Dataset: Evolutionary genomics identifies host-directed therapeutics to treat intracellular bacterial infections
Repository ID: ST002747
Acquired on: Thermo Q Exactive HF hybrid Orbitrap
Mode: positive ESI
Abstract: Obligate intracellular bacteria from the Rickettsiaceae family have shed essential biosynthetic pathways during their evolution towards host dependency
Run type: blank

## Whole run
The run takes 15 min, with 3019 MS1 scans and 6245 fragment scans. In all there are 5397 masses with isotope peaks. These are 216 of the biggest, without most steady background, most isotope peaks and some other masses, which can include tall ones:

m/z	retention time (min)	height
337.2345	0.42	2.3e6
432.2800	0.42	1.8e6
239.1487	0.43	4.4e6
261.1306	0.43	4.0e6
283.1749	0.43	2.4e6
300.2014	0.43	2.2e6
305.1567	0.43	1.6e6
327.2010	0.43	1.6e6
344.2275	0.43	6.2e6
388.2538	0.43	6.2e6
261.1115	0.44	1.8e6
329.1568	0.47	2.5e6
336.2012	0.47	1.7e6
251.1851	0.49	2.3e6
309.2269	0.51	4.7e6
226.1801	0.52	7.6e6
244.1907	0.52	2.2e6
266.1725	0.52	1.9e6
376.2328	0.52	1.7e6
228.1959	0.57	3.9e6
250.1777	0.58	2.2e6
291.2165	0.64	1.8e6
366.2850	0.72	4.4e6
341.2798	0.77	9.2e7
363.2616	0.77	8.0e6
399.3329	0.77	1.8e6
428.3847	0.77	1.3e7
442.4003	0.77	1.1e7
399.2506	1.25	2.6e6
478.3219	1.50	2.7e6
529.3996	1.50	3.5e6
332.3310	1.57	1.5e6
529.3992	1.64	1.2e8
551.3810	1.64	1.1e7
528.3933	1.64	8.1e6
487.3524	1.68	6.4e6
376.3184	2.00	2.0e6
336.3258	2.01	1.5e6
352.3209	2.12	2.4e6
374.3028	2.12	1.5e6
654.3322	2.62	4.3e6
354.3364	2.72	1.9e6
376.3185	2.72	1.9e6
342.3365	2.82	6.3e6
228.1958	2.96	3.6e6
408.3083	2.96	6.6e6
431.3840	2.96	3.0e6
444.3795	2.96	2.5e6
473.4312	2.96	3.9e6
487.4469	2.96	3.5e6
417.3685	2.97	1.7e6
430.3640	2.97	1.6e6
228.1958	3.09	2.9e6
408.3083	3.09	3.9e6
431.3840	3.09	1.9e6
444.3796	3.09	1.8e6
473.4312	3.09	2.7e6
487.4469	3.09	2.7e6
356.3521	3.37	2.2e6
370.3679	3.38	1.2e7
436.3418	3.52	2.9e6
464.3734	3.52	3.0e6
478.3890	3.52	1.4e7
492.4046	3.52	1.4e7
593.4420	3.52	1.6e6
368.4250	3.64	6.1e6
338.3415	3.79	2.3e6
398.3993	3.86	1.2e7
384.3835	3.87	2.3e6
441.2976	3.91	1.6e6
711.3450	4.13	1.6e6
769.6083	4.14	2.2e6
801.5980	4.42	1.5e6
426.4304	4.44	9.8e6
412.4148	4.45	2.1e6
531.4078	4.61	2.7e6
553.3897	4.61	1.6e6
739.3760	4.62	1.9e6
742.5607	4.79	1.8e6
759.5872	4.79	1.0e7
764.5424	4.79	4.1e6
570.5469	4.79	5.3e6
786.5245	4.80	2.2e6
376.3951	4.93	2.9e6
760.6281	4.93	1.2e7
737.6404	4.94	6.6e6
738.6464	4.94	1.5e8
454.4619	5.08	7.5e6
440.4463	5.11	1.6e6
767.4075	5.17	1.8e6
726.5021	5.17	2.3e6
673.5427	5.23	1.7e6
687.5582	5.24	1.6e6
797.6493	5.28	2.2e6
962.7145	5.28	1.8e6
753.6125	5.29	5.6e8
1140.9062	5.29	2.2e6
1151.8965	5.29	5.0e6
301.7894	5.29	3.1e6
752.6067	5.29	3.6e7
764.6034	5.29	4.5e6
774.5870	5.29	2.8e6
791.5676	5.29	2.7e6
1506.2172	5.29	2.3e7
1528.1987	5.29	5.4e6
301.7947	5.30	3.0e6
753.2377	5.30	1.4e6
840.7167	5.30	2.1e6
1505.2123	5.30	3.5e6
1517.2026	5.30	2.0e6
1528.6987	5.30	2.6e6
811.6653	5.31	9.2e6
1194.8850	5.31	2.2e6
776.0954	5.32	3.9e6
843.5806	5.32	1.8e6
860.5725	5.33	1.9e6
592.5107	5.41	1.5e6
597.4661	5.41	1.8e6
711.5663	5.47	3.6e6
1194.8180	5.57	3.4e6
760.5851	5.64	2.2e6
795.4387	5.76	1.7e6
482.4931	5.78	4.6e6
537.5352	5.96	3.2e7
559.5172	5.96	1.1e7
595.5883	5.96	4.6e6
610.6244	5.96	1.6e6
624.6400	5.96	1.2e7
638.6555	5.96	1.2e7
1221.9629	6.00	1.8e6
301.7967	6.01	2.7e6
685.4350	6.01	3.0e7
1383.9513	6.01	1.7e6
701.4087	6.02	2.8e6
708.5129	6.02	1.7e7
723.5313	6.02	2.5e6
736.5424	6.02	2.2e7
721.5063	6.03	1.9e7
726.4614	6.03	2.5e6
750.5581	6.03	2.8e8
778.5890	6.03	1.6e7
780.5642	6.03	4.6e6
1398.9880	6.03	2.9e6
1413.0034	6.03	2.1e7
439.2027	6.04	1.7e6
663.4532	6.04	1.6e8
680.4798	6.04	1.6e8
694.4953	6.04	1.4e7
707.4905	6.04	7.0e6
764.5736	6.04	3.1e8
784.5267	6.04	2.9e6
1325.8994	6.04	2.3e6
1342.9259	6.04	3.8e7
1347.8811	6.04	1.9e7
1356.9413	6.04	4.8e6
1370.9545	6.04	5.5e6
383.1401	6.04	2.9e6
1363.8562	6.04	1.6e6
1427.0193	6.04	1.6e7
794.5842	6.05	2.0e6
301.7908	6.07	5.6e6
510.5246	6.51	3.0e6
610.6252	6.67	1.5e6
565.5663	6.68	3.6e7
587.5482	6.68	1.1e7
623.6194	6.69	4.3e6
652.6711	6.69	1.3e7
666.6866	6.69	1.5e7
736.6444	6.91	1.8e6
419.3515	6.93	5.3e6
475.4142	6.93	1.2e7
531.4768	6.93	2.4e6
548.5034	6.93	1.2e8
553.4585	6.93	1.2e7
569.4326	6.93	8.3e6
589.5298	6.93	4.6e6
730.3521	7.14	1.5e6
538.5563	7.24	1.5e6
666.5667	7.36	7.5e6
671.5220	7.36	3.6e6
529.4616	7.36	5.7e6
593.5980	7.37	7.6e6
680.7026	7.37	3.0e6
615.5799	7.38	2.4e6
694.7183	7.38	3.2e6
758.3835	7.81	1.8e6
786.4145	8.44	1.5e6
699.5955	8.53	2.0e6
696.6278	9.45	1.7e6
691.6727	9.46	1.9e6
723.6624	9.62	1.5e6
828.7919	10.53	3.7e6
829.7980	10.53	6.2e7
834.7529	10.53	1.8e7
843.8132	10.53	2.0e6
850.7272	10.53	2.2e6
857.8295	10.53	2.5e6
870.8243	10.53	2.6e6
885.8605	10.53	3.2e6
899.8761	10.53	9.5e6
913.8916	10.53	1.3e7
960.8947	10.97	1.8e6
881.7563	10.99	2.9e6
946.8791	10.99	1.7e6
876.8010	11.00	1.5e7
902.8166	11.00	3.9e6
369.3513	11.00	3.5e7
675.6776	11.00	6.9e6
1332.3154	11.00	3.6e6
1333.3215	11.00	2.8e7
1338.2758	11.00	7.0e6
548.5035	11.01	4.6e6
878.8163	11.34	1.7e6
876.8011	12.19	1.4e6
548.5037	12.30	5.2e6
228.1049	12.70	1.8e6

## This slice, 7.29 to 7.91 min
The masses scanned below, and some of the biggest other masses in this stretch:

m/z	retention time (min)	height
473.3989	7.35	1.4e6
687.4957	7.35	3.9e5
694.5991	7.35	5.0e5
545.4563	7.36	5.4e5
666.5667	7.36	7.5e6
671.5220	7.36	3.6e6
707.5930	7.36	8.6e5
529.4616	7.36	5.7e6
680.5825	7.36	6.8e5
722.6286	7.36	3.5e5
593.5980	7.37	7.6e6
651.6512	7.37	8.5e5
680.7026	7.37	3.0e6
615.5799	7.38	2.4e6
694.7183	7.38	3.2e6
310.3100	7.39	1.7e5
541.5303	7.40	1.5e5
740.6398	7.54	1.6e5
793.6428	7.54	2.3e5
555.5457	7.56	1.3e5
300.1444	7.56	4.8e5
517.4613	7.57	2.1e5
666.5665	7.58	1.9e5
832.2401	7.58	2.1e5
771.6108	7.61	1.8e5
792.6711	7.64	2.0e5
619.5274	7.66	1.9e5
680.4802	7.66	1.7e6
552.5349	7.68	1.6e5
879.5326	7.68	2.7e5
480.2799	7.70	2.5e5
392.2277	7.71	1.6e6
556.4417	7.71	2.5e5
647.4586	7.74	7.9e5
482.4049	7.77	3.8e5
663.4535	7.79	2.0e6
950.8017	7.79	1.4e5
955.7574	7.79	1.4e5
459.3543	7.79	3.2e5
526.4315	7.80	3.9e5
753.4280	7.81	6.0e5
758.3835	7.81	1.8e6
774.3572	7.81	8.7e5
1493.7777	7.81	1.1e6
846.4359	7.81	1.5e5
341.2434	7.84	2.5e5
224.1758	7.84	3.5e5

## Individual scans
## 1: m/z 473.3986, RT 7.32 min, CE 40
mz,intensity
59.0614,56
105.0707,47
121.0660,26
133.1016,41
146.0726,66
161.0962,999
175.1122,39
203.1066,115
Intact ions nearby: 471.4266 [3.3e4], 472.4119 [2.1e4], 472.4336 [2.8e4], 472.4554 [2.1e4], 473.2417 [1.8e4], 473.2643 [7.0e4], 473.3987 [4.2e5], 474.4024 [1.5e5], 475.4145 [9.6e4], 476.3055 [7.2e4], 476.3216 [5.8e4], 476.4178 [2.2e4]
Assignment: Best ion formula, uncertain: C31H53O3+. (p = 0.78).
Fragment ions:
- 105.0707 = C8H9+
- 133.1016 = C10H13+
- 161.0962 = C11H13O+

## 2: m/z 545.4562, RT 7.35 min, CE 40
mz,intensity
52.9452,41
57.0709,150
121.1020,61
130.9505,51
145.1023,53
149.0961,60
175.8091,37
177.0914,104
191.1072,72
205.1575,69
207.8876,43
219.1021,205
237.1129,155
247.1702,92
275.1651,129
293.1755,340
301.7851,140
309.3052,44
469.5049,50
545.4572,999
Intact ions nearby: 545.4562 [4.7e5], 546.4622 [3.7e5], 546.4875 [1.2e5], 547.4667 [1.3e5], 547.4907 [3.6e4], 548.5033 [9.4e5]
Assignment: Ion formula C35H61O4+; adduct and structure open. (p = 0.92).
Fragment ions:
- 57.0709 = C4H9+
- 121.1020 = C9H13+
- 145.1023 = C11H13+
- 149.0961 = C10H13O+
- 177.0914 = C11H13O2+
- 191.1072 = C12H15O2+
- 219.1021 = C13H15O3+
- 237.1129 = C13H17O4+
- 247.1702 = C16H23O2+
- 275.1651 = C17H23O3+
- 293.1755 = C17H25O4+
- 545.4572 = C35H61O4+ (precursor)

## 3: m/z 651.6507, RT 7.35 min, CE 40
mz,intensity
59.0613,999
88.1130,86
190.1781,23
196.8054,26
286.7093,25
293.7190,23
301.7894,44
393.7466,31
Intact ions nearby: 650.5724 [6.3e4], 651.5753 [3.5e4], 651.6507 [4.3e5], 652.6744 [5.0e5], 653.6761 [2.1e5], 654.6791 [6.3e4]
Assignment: Low-mass fragments fit 88.1130 C5H14N+, 59.0613 C2H7N2+. Formula candidates: C40H83N4O2+ 0.23.

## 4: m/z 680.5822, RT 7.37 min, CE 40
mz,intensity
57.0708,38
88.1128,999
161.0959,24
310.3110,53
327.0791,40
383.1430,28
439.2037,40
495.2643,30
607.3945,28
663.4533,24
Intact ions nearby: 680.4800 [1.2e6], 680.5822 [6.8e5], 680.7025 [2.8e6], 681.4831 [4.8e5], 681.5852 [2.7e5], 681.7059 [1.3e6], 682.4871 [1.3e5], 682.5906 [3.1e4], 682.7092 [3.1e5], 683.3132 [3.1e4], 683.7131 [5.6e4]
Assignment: Best ion formula, uncertain: C41H78NO6+. (p = 0.80) The spectrum may be mixed.

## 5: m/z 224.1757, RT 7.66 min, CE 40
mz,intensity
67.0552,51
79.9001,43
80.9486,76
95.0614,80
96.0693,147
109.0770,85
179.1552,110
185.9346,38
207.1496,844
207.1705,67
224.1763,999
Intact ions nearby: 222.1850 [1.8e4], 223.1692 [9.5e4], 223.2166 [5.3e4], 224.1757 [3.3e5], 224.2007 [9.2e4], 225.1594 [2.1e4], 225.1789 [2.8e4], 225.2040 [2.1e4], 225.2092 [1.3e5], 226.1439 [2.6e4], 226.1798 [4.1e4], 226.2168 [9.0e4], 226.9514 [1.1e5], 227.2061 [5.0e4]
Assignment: Ion formula C12H22N3O+; adduct and structure open. (p = 0.96).
Fragment ions:
- 67.0552 = C5H7+ (C7H15N3O lost)
- 95.0614 = C5H7N2+ (C7H15NO lost)
- 109.0770 = C6H9N2+ (C6H13NO lost)
- 179.1552 = C11H19N2+ (CH3NO lost)
- 207.1496 = C12H19N2O+ (NH3 lost)
- 224.1763 = C12H22N3O+ (precursor)

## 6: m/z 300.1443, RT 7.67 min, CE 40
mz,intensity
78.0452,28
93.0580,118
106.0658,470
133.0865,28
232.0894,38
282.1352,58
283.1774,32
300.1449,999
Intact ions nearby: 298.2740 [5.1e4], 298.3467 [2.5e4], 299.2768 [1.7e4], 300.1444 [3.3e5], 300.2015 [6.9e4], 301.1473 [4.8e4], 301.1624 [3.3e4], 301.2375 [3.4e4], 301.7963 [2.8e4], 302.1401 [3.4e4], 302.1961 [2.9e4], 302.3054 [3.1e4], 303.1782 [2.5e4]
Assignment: Formula only (level 4): C14H21NO6, [M+H]+.
Fragment ions:
- 93.0580 = C6H7N+•
- 106.0658 = C7H8N+ (C7H14O6 lost)
- 133.0865 = C6H13O3+ (C8H9NO3 lost)
- 282.1352 = C14H20NO5+ (H2O lost)
- 300.1449 = C14H22NO6+ (precursor)

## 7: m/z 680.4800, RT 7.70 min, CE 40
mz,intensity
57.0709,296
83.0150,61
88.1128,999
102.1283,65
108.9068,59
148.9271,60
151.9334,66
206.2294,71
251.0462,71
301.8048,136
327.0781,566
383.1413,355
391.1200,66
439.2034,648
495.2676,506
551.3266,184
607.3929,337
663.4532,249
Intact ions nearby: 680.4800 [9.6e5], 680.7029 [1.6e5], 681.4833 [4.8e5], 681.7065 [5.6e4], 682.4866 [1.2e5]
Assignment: Ion formula C42H67NO4P+; adduct and structure open. This ion alone may not settle the call. (p = 0.94).
Fragment ions:
- 57.0709 = C4H9+
- 495.2676 = C30H40O4P+ (C12H27N lost)
- 607.3929 = C38H56O4P+ (C4H11N lost)

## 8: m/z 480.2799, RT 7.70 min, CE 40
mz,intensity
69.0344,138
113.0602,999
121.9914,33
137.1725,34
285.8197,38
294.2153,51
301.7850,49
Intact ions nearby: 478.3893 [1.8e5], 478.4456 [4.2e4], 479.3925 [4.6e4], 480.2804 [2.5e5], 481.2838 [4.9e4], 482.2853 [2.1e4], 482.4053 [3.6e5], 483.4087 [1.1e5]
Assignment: [M+NH4]+ of C22H38O10; best candidate, uncertain: C=C(C)C(=O)OCCOCCOCCOCCOCCOCCOCCOC(=O)C(=C)C. (p = 0.55). Class: Carboxylic acids and derivatives.
Chance of each structure for C22H38O10 [M+NH4]+:
- C=C(C)C(=O)OCCOCCOCCOCCOCCOCCOCCOC(=O)C(=C)C (0.55)
- something else (0.45)
Fragment ions:
- 69.0344 = C4H5O+
- 113.0602 = C6H9O2+

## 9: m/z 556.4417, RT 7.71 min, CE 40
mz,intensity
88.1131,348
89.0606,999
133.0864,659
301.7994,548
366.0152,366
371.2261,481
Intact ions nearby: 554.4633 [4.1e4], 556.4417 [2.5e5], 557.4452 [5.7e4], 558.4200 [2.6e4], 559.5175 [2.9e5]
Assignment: Ion formula C28H62NO9+; adduct and structure open. (p = 1.00). Class: Organooxygen compounds.
Fragment ions:
- 89.0606 = C4H9O2+
- 133.0864 = C6H13O3+

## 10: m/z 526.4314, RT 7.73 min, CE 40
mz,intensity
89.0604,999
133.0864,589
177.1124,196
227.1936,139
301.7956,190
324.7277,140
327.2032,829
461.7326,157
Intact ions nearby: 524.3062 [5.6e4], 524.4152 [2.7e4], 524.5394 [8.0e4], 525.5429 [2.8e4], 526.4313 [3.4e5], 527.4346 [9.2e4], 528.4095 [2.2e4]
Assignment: Ion C27H60NO8+, likely [M+NH4]+ of C27H56O8; structure open. (p = 0.96). Class: Organooxygen compounds.
Chance of each structure for C27H56O8 [M+NH4]+:
- CCCCCCCCCCCCCOCCOCCOCCOCCOCCOCCOCCO (0.19)
- CCCCCCCCCCCC(C)OCCOCCOCCOCCOCCOCCOCCO (in silico) (0.10)
- something else (0.71)
Fragment ions:
- 327.2032 = C14H31O8+ (C13H29N lost)

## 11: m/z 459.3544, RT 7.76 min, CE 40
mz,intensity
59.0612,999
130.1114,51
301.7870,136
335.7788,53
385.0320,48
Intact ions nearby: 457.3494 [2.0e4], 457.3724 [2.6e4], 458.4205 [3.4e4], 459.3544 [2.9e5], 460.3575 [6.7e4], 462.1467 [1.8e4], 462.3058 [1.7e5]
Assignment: Low-mass fragments fit 59.0612 C2H7N2+. Formula candidates: C23H47N4O5+ 0.42.

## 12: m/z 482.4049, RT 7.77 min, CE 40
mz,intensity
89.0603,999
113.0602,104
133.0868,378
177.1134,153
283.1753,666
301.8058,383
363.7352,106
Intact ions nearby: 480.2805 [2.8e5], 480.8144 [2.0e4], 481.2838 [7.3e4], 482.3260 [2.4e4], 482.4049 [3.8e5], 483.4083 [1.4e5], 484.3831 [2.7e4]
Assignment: Ion C25H56NO7+, likely [M+NH4]+ of C25H52O7; structure open. (p = 0.90).
Chance of each structure for C25H52O7 [M+NH4]+:
- CCCCCCCCCCCCCOCCOCCOCCOCCOCCOCCO (0.28)
- CCCCCCCCCCCC(C)OCCOCCOCCOCCOCCOCCO (in silico) (0.06)
- something else (0.66)
Fragment ions:
- 113.0602 = C6H9O2+

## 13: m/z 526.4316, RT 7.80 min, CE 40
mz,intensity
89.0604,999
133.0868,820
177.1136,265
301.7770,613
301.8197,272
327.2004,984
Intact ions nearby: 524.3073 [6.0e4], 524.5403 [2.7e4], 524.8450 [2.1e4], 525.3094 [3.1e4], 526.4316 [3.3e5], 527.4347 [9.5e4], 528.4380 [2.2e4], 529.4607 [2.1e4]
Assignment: Ion C27H60NO8+, likely [M+NH4]+ of C27H56O8; structure open. (p = 0.95). Class: Organooxygen compounds.
Chance of each structure for C27H56O8 [M+NH4]+:
- CCCCCCCCCCCCCOCCOCCOCCOCCOCCOCCOCCO (0.19)
- CCCCCCCCCCCC(C)OCCOCCOCCOCCOCCOCCOCCO (in silico) (0.10)
- something else (0.71)

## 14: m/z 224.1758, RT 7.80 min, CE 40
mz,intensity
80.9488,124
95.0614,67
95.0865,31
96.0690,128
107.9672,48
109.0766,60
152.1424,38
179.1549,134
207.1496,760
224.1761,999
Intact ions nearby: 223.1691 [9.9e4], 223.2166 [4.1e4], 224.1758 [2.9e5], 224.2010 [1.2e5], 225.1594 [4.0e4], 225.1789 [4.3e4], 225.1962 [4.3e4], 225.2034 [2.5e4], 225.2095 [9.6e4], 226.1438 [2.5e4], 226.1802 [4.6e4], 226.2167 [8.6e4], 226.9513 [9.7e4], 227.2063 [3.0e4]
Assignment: Ion formula C12H22N3O+; adduct and structure open. (p = 0.96).
Fragment ions:
- 95.0614 = C5H7N2+ (C7H15NO lost)
- 95.0865 = C7H11+ (C5H11N3O lost)
- 109.0766 = C6H9N2+ (C6H13NO lost)
- 179.1549 = C11H19N2+ (CH3NO lost)
- 207.1496 = C12H19N2O+ (NH3 lost)
- 224.1761 = C12H22N3O+ (precursor)

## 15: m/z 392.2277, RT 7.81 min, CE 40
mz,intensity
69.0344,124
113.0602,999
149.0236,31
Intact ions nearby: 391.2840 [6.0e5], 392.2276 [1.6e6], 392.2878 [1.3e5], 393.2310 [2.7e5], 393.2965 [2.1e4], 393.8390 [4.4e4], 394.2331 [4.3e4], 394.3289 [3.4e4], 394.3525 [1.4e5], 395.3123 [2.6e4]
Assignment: Ion C18H34NO8+, likely [M+NH4]+ of C18H30O8; structure open. (p = 0.98).
Chance of each structure for C18H30O8 [M+NH4]+:
- C=C(C)C(=O)OCCOCCOCCOCCOCCOC(=O)C(=C)C (0.53)
- something else (0.47)
Fragment ions:
- 69.0344 = C4H5O+
- 113.0602 = C6H9O2+

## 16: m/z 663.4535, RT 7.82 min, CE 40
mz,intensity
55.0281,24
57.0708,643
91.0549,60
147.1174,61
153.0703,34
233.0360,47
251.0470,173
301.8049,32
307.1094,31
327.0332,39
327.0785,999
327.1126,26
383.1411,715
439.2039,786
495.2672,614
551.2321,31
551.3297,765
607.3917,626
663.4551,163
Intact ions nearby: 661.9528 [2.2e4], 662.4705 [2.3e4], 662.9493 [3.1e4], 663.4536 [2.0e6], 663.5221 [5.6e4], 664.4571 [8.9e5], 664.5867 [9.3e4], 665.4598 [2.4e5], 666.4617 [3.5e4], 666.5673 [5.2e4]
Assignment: Low-mass fragments fit 147.1174 C11H15+, 91.0549 C7H7+, 57.0708 C4H9+.

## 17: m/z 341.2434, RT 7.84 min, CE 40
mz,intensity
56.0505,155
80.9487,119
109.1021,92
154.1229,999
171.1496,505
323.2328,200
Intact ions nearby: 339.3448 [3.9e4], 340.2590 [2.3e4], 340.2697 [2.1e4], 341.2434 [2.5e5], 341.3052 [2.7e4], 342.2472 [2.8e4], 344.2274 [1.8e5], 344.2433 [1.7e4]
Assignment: Best ion formula, uncertain: C18H33N2O4+. (p = 0.79).
Fragment ions:
- 56.0505 = C3H6N+
- 109.1021 = C8H13+
- 154.1229 = C9H16NO+ (C9H17NO3 lost)
- 171.1496 = C9H19N2O+ (C9H14O3 lost)

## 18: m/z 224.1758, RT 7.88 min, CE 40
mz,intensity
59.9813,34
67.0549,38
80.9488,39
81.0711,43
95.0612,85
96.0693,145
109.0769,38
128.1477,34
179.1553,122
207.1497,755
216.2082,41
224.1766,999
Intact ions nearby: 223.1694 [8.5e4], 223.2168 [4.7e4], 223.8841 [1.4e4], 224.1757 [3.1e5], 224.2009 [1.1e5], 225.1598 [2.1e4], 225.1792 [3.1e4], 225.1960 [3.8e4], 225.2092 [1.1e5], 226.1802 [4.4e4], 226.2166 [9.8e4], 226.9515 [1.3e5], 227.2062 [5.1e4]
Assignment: Ion formula C12H22N3O+; adduct and structure open. (p = 0.96).
Fragment ions:
- 67.0549 = C5H7+ (C7H15N3O lost)
- 81.0711 = C6H9+ (C6H13N3O lost)
- 95.0612 = C5H7N2+ (C7H15NO lost)
- 109.0769 = C6H9N2+ (C6H13NO lost)
- 179.1553 = C11H19N2+ (CH3NO lost)
- 207.1497 = C12H19N2O+ (NH3 lost)
- 224.1766 = C12H22N3O+ (precursor)

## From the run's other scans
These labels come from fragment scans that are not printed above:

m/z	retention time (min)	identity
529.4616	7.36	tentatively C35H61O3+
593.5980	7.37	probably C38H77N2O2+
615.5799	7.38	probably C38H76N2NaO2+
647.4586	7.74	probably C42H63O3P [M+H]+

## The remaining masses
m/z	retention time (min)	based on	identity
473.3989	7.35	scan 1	tentatively C31H53O3+
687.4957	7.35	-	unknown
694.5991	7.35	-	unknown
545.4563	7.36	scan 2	C35H61O4+
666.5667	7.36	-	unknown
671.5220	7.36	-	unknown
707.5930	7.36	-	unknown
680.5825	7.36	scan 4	tentatively C41H78NO6+ (the spectrum may be mixed)
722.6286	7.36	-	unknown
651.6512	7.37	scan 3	unknown
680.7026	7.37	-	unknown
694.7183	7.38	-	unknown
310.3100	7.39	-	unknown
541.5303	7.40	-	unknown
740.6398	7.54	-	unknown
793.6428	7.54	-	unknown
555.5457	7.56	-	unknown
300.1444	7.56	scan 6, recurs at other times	probably C14H21NO6 [M+H]+ (perhaps background, or a peak's tail)
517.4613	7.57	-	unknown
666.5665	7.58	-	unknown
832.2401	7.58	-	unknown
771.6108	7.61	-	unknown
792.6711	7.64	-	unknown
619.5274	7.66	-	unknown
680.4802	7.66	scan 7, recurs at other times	probably C42H67NO4P+ (perhaps background, or a peak's tail)
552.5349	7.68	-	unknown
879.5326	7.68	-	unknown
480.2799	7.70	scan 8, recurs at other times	tentatively C=C(C)C(=O)OCCOCCOCCOCCOCCOCCOCCOC(=O)C(=C)C, C22H38O10 [M+NH4]+, usually a lab contaminant (perhaps background, or a peak's tail)
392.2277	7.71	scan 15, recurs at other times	probably C18H30O8 [M+NH4]+ (perhaps background, or a peak's tail)
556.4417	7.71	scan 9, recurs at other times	C28H62NO9+ (perhaps background, or a peak's tail)
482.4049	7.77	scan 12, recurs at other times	probably C25H52O7 [M+NH4]+ (perhaps background, or a peak's tail)
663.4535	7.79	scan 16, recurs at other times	unknown (perhaps background, or a peak's tail)
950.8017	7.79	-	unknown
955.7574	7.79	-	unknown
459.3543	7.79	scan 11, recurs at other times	unknown (perhaps background, or a peak's tail)
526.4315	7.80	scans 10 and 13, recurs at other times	probably C27H56O8 [M+NH4]+ (perhaps background, or a peak's tail)
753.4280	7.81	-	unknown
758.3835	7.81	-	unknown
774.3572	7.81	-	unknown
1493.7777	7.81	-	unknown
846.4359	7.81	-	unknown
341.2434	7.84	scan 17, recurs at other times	tentatively C18H33N2O4+ (perhaps background, or a peak's tail)
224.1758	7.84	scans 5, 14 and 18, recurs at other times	C12H22N3O+ (perhaps background, or a peak's tail)